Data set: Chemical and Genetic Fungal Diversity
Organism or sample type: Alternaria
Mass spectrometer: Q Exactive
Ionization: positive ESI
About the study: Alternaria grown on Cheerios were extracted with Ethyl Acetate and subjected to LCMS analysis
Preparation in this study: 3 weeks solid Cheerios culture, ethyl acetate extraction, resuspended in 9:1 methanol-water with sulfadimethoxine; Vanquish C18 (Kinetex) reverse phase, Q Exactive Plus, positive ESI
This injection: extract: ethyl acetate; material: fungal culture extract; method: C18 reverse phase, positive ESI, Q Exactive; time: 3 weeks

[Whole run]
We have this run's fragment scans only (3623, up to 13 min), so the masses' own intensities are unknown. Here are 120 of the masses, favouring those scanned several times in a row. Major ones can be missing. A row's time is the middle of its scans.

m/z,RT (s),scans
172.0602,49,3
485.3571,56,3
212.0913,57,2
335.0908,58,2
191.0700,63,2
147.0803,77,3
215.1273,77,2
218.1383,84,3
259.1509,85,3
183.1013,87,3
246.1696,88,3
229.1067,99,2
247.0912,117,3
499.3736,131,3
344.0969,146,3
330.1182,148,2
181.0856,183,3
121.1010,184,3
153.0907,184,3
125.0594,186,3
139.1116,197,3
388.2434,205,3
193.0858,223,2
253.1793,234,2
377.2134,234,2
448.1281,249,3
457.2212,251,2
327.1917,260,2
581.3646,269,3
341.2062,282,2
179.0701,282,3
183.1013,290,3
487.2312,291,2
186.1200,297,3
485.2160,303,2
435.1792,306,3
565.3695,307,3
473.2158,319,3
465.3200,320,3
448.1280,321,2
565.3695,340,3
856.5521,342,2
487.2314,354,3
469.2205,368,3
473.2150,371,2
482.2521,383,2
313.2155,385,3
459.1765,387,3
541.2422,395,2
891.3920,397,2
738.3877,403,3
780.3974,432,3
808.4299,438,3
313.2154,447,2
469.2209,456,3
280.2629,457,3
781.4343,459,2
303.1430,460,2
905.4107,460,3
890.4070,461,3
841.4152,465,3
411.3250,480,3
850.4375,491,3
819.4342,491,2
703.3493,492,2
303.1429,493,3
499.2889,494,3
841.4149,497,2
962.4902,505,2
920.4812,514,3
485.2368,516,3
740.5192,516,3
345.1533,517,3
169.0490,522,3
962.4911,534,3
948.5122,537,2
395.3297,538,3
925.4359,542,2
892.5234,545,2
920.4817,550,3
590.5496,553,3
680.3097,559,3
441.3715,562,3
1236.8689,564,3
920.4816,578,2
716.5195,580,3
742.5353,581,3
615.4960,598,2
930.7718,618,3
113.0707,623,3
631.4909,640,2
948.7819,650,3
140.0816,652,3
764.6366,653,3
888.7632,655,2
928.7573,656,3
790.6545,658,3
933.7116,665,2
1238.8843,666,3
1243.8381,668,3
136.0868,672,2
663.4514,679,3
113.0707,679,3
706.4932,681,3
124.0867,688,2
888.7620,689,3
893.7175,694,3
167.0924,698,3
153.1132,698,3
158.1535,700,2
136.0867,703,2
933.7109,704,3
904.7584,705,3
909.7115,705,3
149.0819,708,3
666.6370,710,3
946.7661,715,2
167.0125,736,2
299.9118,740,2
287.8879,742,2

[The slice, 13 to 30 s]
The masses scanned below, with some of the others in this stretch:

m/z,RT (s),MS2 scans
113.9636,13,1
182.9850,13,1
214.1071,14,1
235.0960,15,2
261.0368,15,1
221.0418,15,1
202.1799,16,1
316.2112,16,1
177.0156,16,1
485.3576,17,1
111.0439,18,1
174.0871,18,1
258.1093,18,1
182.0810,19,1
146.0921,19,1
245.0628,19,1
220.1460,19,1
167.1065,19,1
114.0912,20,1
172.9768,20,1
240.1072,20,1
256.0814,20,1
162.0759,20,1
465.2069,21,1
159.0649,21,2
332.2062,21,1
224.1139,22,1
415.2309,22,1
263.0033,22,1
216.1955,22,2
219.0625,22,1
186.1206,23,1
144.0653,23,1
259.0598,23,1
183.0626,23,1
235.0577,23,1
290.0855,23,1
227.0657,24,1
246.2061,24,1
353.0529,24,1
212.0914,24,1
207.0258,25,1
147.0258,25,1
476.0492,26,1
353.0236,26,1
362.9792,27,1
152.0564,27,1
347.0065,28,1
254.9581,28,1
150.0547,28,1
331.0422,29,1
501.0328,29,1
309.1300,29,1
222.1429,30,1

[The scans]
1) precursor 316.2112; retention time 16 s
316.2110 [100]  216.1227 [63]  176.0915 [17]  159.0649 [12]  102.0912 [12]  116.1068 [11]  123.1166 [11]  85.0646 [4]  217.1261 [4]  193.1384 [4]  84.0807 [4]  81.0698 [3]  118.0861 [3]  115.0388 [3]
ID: [M+H]+ of C16H29NO5; best candidate, uncertain: COC(=O)CCC(=O)OCCN1C(C)(C)CC(O)CC1(C)C. Estimated probability 0.63.
Ranked candidates for C16H29NO5 [M+H]+: COC(=O)CCC(=O)OCCN1C(C)(C)CC(O)CC1(C)C (63%) | C=C(CC(=O)OC)OOCCN1C(C)(C)CC(O)CC1(C)C (6%) | COC(=O)CCC(=O)OCCN1C(C)(C)CCC(O)C1(C)C (3%) | none of these (28%)
Fragment ions: 316.2110 C16H30NO5+ precursor | 216.1227 C10H18NO4+ | 176.0915 C7H14NO4+ | 159.0649 C7H11O4+ | 123.1166 C9H15+ | 118.0861 C5H12NO2+ | 116.1068 C6H14NO+ | 115.0388 C5H7O3+ | 102.0912 C5H12NO+ | 85.0646 C5H9O+ | 84.0807 C5H10N+ | 81.0698 C6H9+

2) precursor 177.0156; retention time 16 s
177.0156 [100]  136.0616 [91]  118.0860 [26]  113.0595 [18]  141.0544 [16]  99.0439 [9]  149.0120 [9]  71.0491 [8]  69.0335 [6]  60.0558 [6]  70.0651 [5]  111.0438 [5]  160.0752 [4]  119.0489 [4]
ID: Best ion formula, uncertain: C7H6NaO4+. Another ion of the same compound would help confirm this. Much of the strong signal is not assigned to this ion.

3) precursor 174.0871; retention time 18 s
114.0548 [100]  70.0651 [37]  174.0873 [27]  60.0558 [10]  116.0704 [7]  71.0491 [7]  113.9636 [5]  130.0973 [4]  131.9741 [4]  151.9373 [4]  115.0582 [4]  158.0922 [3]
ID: [M+H]+ of C6H11N3O3; best candidate, uncertain: 2-oxoarginine, N=C(N)NCCCC(=O)C(=O)O. Estimated probability 0.53.
Ranked candidates for C6H11N3O3 [M+H]+: 2-oxoarginine, N=C(N)NCCCC(=O)C(=O)O (53%) | none of these (47%)
Fragment ions: 174.0873 C6H12N3O3+ precursor | 116.0704 C5H10NO2+ | 114.0548 C5H8NO2+ | 71.0491 C4H7O+ | 70.0651 C4H8N+

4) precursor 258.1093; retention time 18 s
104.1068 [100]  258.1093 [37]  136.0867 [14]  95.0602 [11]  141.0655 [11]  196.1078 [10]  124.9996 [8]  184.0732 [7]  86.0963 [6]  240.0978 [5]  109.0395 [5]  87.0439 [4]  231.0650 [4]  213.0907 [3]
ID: The ion is C8H21NO6P+. A better scan would help confirm this. Estimated probability 0.98.
Fragment ions: 258.1093 C8H21NO6P+ precursor | 184.0732 C5H15NO4P+ | 124.9996 C2H6O4P+ | 104.1068 C5H14NO+ | 87.0439 C4H7O2+ | 86.0963 C5H12N+

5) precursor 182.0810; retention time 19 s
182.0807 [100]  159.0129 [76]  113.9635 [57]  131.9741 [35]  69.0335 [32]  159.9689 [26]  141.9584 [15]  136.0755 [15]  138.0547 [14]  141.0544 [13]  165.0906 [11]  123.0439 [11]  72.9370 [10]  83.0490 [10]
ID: The ion is C9H12NO3+. A better scan would help confirm this. Much of the strong signal is not assigned to this ion.

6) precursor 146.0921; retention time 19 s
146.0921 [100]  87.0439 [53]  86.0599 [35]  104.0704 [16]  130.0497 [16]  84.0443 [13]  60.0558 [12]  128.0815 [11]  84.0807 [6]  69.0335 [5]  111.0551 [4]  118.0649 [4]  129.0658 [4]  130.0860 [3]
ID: C5H11N3O2, [M+H]+: 4-guanidinobutanoic acid or an isomer (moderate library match). N=C(N)NCCCC(=O)O.
Fragment ions: 146.0921 C5H12N3O2+ precursor | 129.0658 C5H9N2O2+ | 128.0815 C5H10N3O+ | 111.0551 C5H7N2O+ | 104.0704 C4H10NO2+ | 87.0439 C4H7O2+ | 86.0599 C4H8NO+ | 69.0335 C4H5O+

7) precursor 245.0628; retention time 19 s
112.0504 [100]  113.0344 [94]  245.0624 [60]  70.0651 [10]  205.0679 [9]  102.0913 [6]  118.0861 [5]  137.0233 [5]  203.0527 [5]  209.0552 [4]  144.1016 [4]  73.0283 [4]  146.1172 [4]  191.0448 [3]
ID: By mass alone: 113.0344 C4H5N2O2+, 112.0504 C4H6N3O+, 70.0651 C4H8N+.

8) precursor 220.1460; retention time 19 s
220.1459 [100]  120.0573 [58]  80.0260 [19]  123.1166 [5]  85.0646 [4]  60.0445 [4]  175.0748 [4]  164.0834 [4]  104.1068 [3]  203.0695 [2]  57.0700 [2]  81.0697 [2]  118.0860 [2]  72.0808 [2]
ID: Likely formula C11H22ClNO ([M+H]+, ion C11H23ClNO+). Estimated probability 0.83.
Ranked candidates for C11H22ClNO [M+H]+: CC1(C)CC(O)CC(C)(C)N1CCCl (in silico) (17%) | none of these (83%)
Fragment ions: 220.1459 C11H23ClNO+ precursor | 164.0834 C7H15ClNO+ | 123.1166 C9H15+ | 120.0573 C5H11ClN+ | 104.1068 C5H14NO+ | 85.0646 C5H9O+ | 80.0260 C2H7ClN+ | 60.0445 C2H6NO+

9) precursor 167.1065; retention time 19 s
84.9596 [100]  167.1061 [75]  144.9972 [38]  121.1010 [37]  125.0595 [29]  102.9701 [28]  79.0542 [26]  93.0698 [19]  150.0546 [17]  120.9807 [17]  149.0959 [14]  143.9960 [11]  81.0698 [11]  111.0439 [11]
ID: Likely formula C10H14O2 ([M+H]+, ion C10H15O2+).

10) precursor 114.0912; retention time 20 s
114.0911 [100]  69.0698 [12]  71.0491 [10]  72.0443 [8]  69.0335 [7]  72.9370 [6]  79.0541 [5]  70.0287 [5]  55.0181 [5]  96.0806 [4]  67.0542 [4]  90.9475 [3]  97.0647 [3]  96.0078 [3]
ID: The ion is C6H12NO+. Estimated probability 1.00.
Fragment ions: 114.0911 C6H12NO+ precursor | 97.0647 C6H9O+ | 96.0806 C6H10N+ | 79.0541 C6H7+ | 72.0443 C3H6NO+ | 71.0491 C4H7O+ | 70.0287 C3H4NO+ | 69.0698 C5H9+ | 69.0335 C4H5O+ | 67.0542 C5H7+ | 55.0181 C3H3O+

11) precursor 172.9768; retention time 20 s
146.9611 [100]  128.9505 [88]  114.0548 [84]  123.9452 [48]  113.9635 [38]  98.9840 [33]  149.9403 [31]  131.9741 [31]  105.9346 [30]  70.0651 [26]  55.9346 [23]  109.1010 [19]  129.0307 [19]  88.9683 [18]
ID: Likely iron adduct ion: FeC5H6N2Na+. Estimated probability 0.95.

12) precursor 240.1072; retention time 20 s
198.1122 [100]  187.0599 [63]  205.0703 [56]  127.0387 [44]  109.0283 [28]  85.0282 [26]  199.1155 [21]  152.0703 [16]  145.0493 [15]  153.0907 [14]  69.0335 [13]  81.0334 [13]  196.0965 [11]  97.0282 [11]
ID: Likely formula C8H14O7 ([M+NH4]+, ion C8H18NO7+). Estimated probability 0.94.
Fragment ions: 205.0703 C8H13O6+ | 187.0599 C8H11O5+ | 145.0493 C6H9O4+ | 127.0387 C6H7O3+ | 109.0283 C6H5O2+ | 97.0282 C5H5O2+ | 85.0282 C4H5O2+ | 81.0334 C5H5O+ | 69.0335 C4H5O+

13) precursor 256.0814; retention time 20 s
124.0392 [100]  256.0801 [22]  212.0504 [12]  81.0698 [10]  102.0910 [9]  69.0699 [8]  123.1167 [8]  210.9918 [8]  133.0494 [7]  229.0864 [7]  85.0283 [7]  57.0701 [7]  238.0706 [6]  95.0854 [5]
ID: Likely formula C11H13NO6 ([M+H]+, ion C11H14NO6+). Estimated probability 0.87.
Ranked candidates for C11H13NO6 [M+H]+: ribosylnicotinic acid, O=C([O-])c1ccc[n+](C2OC(CO)C(O)C2O)c1 (49%) | O=C([O-])c1ccc[n+](C2OCC(O)C(O)C2O)c1 (8%) | O=C(OC1OC(CO)C(O)C1O)c1cccnc1 (7%) | none of these (36%)
Fragment ions: 256.0801 C11H14NO6+ precursor | 238.0706 C11H12NO5+ | 133.0494 C5H9O4+ | 124.0392 C6H6NO2+ | 95.0854 C7H11+ | 85.0283 C4H5O2+ | 81.0698 C6H9+ | 69.0699 C5H9+ | 57.0701 C4H9+

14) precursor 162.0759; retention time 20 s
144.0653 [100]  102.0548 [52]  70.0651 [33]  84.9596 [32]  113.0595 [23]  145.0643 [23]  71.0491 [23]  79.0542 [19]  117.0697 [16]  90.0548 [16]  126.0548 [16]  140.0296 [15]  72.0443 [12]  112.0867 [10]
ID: Likely formula C6H11NO4 ([M+H]+, ion C6H12NO4+). Estimated probability 0.87.
Fragment ions: 144.0653 C6H10NO3+ | 126.0548 C6H8NO2+ | 102.0548 C4H8NO2+ | 90.0548 C3H8NO2+ | 72.0443 C3H6NO+ | 71.0491 C4H7O+ | 70.0651 C4H8N+

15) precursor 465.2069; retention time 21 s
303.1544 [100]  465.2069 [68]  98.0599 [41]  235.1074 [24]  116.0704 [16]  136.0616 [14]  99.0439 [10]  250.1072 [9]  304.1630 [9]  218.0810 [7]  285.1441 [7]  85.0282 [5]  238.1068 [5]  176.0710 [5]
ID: Tentatively COC1=C(NC(CCC(N)=O)COC2OC(CO)C(O)C(O)C2O)CC(O)(CO)CC1=O or a related isomer (C19H32N2O11, [M+H]+). Estimated probability 0.52.
Ranked candidates for C19H32N2O11 [M+H]+: COC1=C(NC(CCC(N)=O)COC2OC(CO)C(O)C(O)C2O)CC(O)(CO)CC1=O (26%) | COC1=C(NC(CCC(N)=O)COC2C(CO)OC(O)C(O)C2O)CC(O)(CO)CC1=O (13%) | none of these (61%)
Fragment ions: 465.2069 C19H33N2O11+ precursor | 303.1544 C13H23N2O6+ | 285.1441 C13H21N2O5+ | 250.1072 C13H16NO4+ | 238.1068 C12H16NO4+ | 235.1074 C12H15N2O3+ | 218.0810 C12H12NO3+ | 176.0710 C10H10NO2+ | 116.0704 C5H10NO2+ | 99.0439 C5H7O2+ | 98.0599 C5H8NO+ | 85.0282 C4H5O2+

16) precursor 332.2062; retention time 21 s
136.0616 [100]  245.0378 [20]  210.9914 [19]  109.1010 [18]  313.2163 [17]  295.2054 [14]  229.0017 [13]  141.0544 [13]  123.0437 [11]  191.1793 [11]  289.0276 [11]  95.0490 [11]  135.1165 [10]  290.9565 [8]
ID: Best ion formula, uncertain: C16H30NO6+. A better scan would help confirm this.

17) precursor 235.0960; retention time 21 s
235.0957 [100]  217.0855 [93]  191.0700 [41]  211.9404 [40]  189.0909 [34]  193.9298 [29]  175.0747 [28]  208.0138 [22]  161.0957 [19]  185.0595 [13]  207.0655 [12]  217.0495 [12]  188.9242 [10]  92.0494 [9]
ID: Likely formula C13H14O4 ([M+H]+, ion C13H15O4+). Estimated probability 0.84.
Fragment ions: 235.0957 C13H15O4+ precursor | 217.0855 C13H13O3+ | 207.0655 C11H11O4+ | 191.0700 C11H11O3+ | 189.0909 C12H13O2+ | 185.0595 C12H9O2+ | 175.0747 C11H11O2+ | 161.0957 C11H13O+

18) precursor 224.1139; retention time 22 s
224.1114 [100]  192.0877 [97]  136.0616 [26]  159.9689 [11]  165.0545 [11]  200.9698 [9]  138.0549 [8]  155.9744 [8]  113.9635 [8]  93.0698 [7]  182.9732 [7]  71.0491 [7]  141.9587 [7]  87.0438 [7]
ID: Precursor loses CH4O to 192.0877. By mass alone: 136.0616 C5H6N5+, 93.0698 C7H9+, 87.0438 C4H7O2+, 71.0491 C4H7O+. Commonly read as 136.0616 (protonated adenine), though other structures fit. Tentative formulas, best first: C9H14N5O2+ 0.45.

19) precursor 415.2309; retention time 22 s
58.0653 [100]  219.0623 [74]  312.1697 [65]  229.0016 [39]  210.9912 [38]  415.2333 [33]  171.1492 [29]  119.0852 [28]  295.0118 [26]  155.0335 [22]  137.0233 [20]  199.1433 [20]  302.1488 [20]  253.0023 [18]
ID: Tentoxin, CC(C)CC1NC(=O)C(C)N(C)C(=O)CNC(=O)C(=Cc2ccccc2)N(C)C1=O or a close isomer (C22H30N4O4, [M+H]+). Estimated probability 0.91. Likely class: Carboxylic acids and derivatives.
Ranked candidates for C22H30N4O4 [M+H]+: Tentoxin, CC(C)CC1NC(=O)C(C)N(C)C(=O)CNC(=O)C(=Cc2ccccc2)N(C)C1=O (30%) | CCCCC1NC(=O)C(C)N(C)C(=O)CNC(=O)C(=Cc2ccccc2)N(C)C1=O (4%) | CC(C)CC1NC(=O)C(=Cc2ccccc2)N(C)C(=O)CNC(=O)C(C)N(C)C1=O (4%) | CCC(C)C1NC(=O)C(C)N(C)C(=O)CNC(=O)C(=Cc2ccccc2)N(C)C1=O (in silico) (3%) | none of these (59%)
Fragment ions: 415.2333 C22H31N4O4+ precursor | 312.1697 C18H22N3O2+ | 302.1488 C16H20N3O3+ | 199.1433 C10H19N2O2+ | 171.1492 C9H19N2O+ | 155.0335 C7H7O4+ | 137.0233 C7H5O3+ | 119.0852 C9H11+ | 58.0653 C3H8N+

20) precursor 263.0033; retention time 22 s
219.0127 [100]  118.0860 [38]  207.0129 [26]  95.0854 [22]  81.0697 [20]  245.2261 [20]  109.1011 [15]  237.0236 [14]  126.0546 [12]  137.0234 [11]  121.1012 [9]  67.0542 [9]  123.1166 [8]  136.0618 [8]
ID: Precursor loses CO2 to 219.0127.

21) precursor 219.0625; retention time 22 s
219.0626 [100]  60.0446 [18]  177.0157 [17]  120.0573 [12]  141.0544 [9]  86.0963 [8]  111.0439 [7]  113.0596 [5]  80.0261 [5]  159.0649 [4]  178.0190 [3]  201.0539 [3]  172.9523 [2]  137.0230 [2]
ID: Precursor loses C3H6 to 177.0157. By mass alone: 141.0544 C7H9O3+, 113.0596 C6H9O2+, 111.0439 C6H7O2+, 86.0963 C5H12N+, 60.0446 C2H6NO+. Commonly read as 86.0963 (leucine or isoleucine immonium), though other structures fit.

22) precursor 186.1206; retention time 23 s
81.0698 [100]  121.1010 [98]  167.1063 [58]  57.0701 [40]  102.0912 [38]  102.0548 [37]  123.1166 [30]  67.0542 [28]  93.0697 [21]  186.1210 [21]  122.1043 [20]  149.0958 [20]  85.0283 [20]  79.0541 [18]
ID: Likely formula C10H16O3 ([M+H]+, ion C10H17O3+). What was isolated is the M+1 isotope of that ion. Estimated probability 0.84.

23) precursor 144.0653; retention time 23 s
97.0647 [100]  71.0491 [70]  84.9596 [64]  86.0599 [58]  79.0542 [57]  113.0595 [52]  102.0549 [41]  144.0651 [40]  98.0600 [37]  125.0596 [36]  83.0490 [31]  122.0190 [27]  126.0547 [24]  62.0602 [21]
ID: Comes out with scan 14, and the two masses fit one molecule, C6H11NO4, as [M+H]+ there and [M+H-H2O]+ here. So this ion is probably C6H10NO3+.

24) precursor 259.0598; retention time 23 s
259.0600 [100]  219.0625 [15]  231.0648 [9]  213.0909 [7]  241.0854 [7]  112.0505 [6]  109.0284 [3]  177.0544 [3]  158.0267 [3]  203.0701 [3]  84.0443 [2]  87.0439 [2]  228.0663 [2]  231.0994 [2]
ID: The ion is C14H11O5+. A better scan would help confirm this.

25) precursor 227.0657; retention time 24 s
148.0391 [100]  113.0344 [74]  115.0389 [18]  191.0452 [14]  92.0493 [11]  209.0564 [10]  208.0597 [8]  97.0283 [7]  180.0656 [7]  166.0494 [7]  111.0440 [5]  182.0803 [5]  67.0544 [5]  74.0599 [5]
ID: Likely formula C9H10N2O5 ([M+H]+, ion C9H11N2O5+). Estimated probability 0.74.
Ranked candidates for C9H10N2O5 [M+H]+: O=c1ccn(C2=CC(O)C(CO)O2)c(=O)[nH]1 (16%) | O=c1ccn(C2OC(CO)=CC2O)c(=O)[nH]1 (12%) | O=c1ccn2c(n1)OCC1OC2C(O)C1O (4%) | O=c1ccn2c(n1)OC1C(CO)OC2C1O (3%) | none of these (65%)
Fragment ions: 191.0452 C9H7N2O3+ | 166.0494 C8H8NO3+ | 148.0391 C8H6NO2+ | 113.0344 C4H5N2O2+ | 111.0440 C6H7O2+ | 97.0283 C5H5O2+ | 92.0493 C6H6N+ | 74.0599 C3H8NO+ | 67.0544 C5H7+

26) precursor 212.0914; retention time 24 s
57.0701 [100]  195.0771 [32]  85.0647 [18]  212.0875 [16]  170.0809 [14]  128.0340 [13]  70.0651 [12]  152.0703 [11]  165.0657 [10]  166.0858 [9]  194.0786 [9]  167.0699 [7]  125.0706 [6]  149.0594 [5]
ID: The ion is C10H14NO4+. Estimated probability 0.99.
Fragment ions: 170.0809 C8H12NO3+ | 167.0699 C9H11O3+ | 166.0858 C9H12NO2+ | 152.0703 C8H10NO2+ | 149.0594 C9H9O2+ | 128.0340 C5H6NO3+ | 85.0647 C5H9O+ | 70.0651 C4H8N+ | 57.0701 C4H9+

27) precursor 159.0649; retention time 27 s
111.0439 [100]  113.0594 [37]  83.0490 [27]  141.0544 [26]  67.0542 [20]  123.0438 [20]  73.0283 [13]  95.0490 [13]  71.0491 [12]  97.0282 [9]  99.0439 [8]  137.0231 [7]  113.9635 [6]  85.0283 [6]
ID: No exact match. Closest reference: Quinic acid, O=C(O)C1(O)CC(O)C(O)C(O)C1 ([M+H-H2O]+ 175.0601), shifted by -15.9949 (-O). That gives C7H11O4+. Treat the relationship as a lead only.
Fragment ions: 141.0544 C7H9O3+ | 123.0438 C7H7O2+ | 113.0594 C6H9O2+ | 111.0439 C6H7O2+ | 99.0439 C5H7O2+ | 97.0282 C5H5O2+ | 95.0490 C6H7O+ | 85.0283 C4H5O2+ | 83.0490 C5H7O+ | 71.0491 C4H7O+ | 67.0542 C5H7+

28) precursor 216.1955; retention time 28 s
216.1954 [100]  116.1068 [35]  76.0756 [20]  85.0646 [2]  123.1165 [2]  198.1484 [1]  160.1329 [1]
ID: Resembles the [M+H]+ spectrum of 4-Hydroxy-1-(2-hydroxyethyl)-2,2,6,6-tetramethylpiperidine (CC1(C)CC(O)CC(C)(C)N1CCO, m/z 202.1802); the precursor differs by +CH2. That gives C12H25NO2 ([M+H]+). The link is tentative.
Fragment ions: 216.1954 C12H26NO2+ precursor | 123.1165 C9H15+ | 116.1068 C6H14NO+ | 85.0646 C5H9O+ | 76.0756 C3H10NO+

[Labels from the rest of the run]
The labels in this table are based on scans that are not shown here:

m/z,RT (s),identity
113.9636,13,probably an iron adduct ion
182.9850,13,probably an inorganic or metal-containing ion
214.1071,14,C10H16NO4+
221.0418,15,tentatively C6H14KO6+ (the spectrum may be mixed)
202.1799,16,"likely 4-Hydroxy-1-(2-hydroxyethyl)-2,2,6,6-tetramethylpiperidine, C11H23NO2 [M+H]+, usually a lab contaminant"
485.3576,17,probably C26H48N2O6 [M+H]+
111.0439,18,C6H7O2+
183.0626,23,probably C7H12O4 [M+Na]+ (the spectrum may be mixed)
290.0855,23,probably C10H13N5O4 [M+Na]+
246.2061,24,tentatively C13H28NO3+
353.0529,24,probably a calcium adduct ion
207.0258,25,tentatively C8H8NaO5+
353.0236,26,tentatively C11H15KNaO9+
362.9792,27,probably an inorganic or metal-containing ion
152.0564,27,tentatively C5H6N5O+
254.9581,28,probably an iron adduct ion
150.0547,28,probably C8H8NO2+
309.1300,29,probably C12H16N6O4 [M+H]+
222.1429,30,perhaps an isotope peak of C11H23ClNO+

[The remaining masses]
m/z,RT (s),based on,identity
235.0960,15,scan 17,probably C13H14O4 [M+H]+
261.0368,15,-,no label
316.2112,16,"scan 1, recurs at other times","tentatively COC(=O)CCC(=O)OCCN1C(C)(C)CC(O)CC1(C)C, C16H29NO5 [M+H]+, usually a lab contaminant (perhaps background, or a peak's tail)"
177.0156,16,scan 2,tentatively C7H6NaO4+ (the spectrum may be mixed)
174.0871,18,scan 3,"tentatively 2-oxoarginine, C6H11N3O3 [M+H]+"
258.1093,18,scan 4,probably C8H21NO6P+
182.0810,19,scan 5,probably C9H12NO3+ (the spectrum may be mixed)
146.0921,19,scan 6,"tentatively 4-guanidinobutanoic acid or an isomer, C5H11N3O2 [M+H]+"
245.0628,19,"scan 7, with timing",probably [M+Na]+ of the molecule that gives 240.1072 (C8H14O7)
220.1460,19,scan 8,probably C11H22ClNO [M+H]+
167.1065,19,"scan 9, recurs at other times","probably C10H14O2 [M+H]+ (perhaps background, or a peak's tail)"
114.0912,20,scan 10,C6H12NO+
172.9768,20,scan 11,probably an iron adduct ion
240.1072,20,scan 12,probably C8H14O7 [M+NH4]+
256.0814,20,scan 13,probably C11H13NO6 [M+H]+
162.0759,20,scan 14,probably C6H11NO4 [M+H]+
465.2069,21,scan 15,"tentatively COC1=C(NC(CCC(N)=O)COC2OC(CO)C(O)C(O)C2O)CC(O)(CO)CC1=O or an isomer, C19H32N2O11 [M+H]+"
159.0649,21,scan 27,C7H11O4+
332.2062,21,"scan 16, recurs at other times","tentatively C16H30NO6+ (perhaps background, or a peak's tail)"
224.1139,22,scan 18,no label
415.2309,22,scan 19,"Tentoxin or an isomer, C22H30N4O4 [M+H]+"
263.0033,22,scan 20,no label
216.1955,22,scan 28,probably C12H25NO2 [M+H]+
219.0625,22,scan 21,no label
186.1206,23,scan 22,perhaps an isotope peak of C10H17O3+
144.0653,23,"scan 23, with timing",probably [M+H-H2O]+ of the molecule that gives 162.0759 (C6H11NO4)
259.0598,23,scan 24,probably C14H11O5+
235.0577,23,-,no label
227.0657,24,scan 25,probably C9H10N2O5 [M+H]+
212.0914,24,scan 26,C10H14NO4+
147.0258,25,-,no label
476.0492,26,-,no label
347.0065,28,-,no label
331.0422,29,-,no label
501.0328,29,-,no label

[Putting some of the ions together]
- At 20 s, 2 masses probably come from one molecule, C8H14O7: 240.1072 [M+NH4]+ and 245.0628 [M+Na]+.
- At 20 s, 2 masses probably come from one molecule, C6H11NO4: 162.0759 [M+H]+ and 144.0653 [M+H-H2O]+.